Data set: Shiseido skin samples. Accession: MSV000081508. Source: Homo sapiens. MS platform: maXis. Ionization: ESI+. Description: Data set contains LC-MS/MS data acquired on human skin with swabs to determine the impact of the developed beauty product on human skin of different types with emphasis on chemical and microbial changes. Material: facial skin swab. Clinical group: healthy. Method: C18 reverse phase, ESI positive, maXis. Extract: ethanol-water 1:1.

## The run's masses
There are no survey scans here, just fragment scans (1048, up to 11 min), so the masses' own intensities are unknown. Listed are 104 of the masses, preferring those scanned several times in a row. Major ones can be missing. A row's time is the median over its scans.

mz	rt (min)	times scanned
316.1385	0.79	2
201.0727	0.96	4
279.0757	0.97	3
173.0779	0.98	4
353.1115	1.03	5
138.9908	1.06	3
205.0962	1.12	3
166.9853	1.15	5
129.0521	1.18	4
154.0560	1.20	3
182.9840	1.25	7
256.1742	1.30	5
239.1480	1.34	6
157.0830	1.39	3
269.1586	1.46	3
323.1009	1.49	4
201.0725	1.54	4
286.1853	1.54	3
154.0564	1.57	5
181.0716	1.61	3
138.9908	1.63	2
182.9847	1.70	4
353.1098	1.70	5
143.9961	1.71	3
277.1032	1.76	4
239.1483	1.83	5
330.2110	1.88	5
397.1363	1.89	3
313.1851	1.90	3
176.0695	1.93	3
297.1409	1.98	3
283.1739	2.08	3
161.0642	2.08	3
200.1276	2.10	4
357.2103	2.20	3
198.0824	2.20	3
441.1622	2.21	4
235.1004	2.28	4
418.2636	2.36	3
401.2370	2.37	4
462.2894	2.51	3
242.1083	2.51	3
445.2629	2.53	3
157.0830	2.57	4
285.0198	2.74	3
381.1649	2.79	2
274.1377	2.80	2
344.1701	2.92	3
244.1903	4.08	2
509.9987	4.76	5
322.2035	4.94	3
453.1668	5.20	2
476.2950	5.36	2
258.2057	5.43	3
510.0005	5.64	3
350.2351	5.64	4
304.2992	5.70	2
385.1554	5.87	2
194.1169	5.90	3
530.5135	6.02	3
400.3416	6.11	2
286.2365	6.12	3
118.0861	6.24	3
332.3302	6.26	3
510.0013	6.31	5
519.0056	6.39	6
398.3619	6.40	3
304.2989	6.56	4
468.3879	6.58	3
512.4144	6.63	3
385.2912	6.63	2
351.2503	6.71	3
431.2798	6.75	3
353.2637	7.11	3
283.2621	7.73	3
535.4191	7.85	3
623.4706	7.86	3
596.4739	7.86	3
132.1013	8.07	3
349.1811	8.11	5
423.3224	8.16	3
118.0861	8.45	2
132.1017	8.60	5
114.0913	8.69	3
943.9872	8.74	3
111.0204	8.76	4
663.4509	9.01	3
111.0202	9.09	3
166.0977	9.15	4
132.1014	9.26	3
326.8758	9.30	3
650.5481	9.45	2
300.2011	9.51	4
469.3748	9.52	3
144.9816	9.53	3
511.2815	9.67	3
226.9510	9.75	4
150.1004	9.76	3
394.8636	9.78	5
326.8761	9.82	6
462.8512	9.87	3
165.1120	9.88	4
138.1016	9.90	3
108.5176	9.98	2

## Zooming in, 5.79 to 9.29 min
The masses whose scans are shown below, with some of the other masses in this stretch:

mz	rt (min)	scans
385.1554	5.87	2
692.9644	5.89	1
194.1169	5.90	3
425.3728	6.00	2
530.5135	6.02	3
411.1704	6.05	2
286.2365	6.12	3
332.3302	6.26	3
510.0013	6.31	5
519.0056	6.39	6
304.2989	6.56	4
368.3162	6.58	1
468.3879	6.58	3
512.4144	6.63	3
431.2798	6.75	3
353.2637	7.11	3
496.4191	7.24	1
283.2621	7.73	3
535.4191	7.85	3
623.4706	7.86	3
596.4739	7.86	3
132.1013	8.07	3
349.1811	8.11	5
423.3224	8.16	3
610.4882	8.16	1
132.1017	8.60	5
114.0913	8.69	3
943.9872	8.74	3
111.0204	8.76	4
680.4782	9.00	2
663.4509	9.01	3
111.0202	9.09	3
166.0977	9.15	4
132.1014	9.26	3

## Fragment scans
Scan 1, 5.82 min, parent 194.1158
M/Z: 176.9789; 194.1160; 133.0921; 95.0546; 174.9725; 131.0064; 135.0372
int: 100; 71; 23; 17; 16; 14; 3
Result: Ion formula probably C11H16NO2+. A better scan would help confirm this. Some main peaks are unassigned, so the spectrum may be mixed.

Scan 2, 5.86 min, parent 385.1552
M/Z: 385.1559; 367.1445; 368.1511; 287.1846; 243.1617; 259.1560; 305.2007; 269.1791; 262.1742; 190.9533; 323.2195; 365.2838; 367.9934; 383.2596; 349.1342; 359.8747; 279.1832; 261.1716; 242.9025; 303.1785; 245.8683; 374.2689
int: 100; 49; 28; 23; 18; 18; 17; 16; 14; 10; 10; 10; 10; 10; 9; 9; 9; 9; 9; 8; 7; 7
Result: Neutral losses: H2O to 367.1445, 2 H2O to 349.1342, SO3 to 305.2007.

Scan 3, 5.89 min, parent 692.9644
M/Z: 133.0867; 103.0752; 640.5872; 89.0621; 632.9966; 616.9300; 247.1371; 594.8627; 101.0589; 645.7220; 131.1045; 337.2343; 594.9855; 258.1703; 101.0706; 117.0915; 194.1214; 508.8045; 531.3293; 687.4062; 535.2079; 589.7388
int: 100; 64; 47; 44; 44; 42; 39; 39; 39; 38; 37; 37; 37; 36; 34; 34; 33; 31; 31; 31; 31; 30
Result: Neutral losses: H3PO4 to 594.9855. Fragments with one fitting formula: 101.0706 C4H9N2O+.

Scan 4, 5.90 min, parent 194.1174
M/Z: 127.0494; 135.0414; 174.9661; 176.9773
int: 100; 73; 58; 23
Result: Reads as inorganic or metal-containing ion. A better scan would help confirm this. Estimated probability 0.72.

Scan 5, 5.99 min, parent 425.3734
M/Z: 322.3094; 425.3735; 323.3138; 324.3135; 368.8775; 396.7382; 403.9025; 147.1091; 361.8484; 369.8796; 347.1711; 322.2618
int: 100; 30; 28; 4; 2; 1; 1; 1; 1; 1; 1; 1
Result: Tentatively CCCCCCCCC=CCCCCCCCC(=O)NCCC[N+](C)(C)CC(=O)[O-] or a related isomer (C25H48N2O3, [M+H]+). Estimated probability 0.69.
Assigned peaks:
  425.3735 = C25H49N2O3+ precursor
  322.3094 = C21H40NO+

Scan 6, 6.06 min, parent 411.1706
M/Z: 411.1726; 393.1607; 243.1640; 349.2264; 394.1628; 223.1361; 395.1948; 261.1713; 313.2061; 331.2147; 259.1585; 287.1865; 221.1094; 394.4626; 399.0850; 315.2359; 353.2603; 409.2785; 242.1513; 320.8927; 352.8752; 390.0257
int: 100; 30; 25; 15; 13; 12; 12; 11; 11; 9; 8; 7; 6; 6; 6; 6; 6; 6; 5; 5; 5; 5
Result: Neutral losses: H2O to 393.1607, SO3 to 331.2147. Candidate ion formulas, none certain: C17H33O7P2+ 0.32.

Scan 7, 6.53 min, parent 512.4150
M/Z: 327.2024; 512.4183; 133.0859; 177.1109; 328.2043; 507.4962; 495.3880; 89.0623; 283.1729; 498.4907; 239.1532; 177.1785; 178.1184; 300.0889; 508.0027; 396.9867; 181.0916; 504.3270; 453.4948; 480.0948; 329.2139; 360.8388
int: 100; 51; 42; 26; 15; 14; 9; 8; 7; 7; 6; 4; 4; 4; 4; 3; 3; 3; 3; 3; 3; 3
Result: Ion C26H58NO8+, likely [M+NH4]+ of C26H54O8; structure open. Estimated probability 0.92. Class: Organooxygen compounds.
Assigned peaks:
  512.4183 = C26H58NO8+ precursor
  495.3880 = C26H55O8+ loss of NH3
  327.2024 = C14H31O8+
  283.1729 = C12H27O7+
  177.1109 = C8H17O4+
  133.0859 = C6H13O3+
Possible structures for C26H54O8 [M+NH4]+ (probability):
  Dodecylheptaglycol, CCCCCCCCCCCCOCCOCCOCCOCCOCCOCCOCCO, p=18%
  CCCCCCCCCCC(C)OCCOCCOCCOCCOCCOCCOCCO (in silico), p=7%
  CCCCCCCC(CCCC)OCCOCCOCCOCCOCCOCCOCCO, p=6%
  other, p=69%

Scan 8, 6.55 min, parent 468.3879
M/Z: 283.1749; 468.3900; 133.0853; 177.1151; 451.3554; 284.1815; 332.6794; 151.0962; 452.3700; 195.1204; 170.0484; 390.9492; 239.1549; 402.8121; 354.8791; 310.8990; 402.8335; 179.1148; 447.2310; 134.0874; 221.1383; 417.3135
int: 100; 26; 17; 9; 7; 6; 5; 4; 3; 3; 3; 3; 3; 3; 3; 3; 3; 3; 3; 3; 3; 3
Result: Ion C24H54NO7+, likely [M+NH4]+ of C24H50O7; structure open. Estimated probability 0.92. Class: Organooxygen compounds.
Assigned peaks:
  468.3900 = C24H54NO7+ precursor
  283.1749 = C12H27O7+
Possible structures for C24H50O7 [M+NH4]+ (probability):
  Hexaethylene glycol monododecyl ether, CCCCCCCCCCCCOCCOCCOCCOCCOCCOCCO, p=45%
  CCCCCCCCCCC(C)OCCOCCOCCOCCOCCOCCO (in silico), p=4%
  CCCCCCCC(CCCC)OCCOCCOCCOCCOCCOCCO, p=3%
  other, p=48%

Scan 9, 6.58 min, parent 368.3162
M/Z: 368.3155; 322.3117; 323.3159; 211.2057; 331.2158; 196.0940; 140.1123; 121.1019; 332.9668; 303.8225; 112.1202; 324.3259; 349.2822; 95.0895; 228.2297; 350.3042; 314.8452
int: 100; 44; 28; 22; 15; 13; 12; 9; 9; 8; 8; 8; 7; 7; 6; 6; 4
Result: Composition C22H42NO3+; not identified further. Estimated probability 0.92.
Assigned peaks:
  368.3155 = C22H42NO3+ precursor
  350.3042 = C22H40NO2+ loss of H2O
  324.3259 = C21H42NO+ loss of CO2
  322.3117 = C21H40NO+ loss of CH2O2
  228.2297 = C14H30NO+
  211.2057 = C14H27O+
  121.1019 = C9H13+

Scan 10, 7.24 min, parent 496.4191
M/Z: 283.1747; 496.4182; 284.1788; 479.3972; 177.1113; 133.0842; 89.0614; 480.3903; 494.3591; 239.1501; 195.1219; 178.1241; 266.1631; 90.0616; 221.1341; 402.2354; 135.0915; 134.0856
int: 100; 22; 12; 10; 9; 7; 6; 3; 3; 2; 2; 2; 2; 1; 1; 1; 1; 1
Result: Ion C26H58NO7+, likely [M+NH4]+ of C26H54O7; structure open. Estimated probability 0.97.
Assigned peaks:
  496.4182 = C26H58NO7+ precursor
  479.3972 = C26H55O7+ loss of NH3
  283.1747 = C12H27O7+
Possible structures for C26H54O7 [M+NH4]+ (probability):
  3,6,9,12,15,18-Hexaoxadotriacontan-1-ol, CCCCCCCCCCCCCCOCCOCCOCCOCCOCCOCCO, p=28%
  CCCCCCCCCCCCC(C)OCCOCCOCCOCCOCCOCCO (in silico), p=5%
  other, p=67%

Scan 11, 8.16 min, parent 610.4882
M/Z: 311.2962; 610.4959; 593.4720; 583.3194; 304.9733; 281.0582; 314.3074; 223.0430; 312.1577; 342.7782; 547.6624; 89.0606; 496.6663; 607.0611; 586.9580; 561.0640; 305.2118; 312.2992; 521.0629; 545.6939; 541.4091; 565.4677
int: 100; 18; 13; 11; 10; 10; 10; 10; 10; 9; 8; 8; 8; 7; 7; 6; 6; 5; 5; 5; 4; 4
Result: Composition C32H68NO9+; not identified further. This ion alone may not settle the call. Estimated probability 0.96.
Assigned peaks:
  610.4959 = C32H68NO9+ precursor
  314.3074 = C19H40NO2+
  311.2962 = C20H39O2+
  305.2118 = C19H29O3+
  223.0430 = C7H11O8+

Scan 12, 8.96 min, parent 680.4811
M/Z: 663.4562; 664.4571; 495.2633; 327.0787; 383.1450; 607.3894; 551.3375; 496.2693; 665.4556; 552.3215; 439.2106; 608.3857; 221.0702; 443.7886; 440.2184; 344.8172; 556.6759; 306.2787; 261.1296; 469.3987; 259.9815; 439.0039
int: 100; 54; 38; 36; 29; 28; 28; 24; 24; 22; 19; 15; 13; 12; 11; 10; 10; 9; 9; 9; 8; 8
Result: Composition C42H67NO4P+; not identified further. This ion alone may not settle the call. Estimated probability 0.90.
Assigned peaks:
  664.4571 = C41H63NO4P+ loss of CH4
  663.4562 = C42H64O4P+ loss of NH3
  608.3857 = C37H55NO4P+ loss of C5H12
  607.3894 = C38H56O4P+ loss of C4H11N
  552.3215 = C33H47NO4P+
  495.2633 = C30H40O4P+
  383.1450 = C22H24O4P+
  306.2787 = C20H36NO+
  261.1296 = C19H17O+

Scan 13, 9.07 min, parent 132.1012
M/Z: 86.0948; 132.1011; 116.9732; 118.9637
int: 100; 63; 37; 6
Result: Ion C6H14NO2+, likely [M+H]+ of C6H13NO2; structure open. Estimated probability 0.92. Class: Carboxylic acids and derivatives.
Assigned peaks:
  132.1011 = C6H14NO2+ precursor
  86.0948 = C5H12N+ loss of CH2O2

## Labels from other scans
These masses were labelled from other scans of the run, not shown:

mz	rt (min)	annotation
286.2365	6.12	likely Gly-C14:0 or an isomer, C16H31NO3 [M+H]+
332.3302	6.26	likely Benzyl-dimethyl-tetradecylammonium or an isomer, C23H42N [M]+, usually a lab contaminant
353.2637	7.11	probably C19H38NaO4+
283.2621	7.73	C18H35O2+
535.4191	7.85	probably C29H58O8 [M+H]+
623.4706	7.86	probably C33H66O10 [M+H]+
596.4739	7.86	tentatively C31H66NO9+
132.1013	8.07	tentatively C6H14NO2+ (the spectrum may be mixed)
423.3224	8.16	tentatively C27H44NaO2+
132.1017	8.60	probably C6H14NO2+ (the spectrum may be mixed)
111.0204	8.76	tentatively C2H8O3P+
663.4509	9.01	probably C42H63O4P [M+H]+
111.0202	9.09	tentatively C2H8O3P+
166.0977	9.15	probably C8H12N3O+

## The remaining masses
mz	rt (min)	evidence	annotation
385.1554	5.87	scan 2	unknown
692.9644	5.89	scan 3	unknown
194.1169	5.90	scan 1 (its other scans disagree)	tentatively C11H16NO2+ (the spectrum may be mixed)
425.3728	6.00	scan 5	tentatively CCCCCCCCC=CCCCCCCCC(=O)NCCC[N+](C)(C)CC(=O)[O-] or an isomer, C25H48N2O3 [M+H]+, usually a lab contaminant
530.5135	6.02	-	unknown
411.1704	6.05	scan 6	unknown
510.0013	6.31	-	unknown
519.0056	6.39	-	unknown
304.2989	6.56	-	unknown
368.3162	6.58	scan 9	C22H42NO3+
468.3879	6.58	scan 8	probably C24H50O7 [M+NH4]+
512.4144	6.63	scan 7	probably C26H54O8 [M+NH4]+
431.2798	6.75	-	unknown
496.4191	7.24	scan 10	probably C26H54O7 [M+NH4]+
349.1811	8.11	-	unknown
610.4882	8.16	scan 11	probably C32H68NO9+
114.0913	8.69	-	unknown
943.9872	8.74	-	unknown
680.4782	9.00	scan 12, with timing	probably [M+NH4]+ of the molecule that gives 663.4509 (C42H63O4P)
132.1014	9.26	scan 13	probably C6H13NO2 [M+H]+

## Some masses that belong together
- At 9.01 min, 2 masses probably come from one molecule, C42H63O4P: 663.4509 [M+H]+ and 680.4782 [M+NH4]+.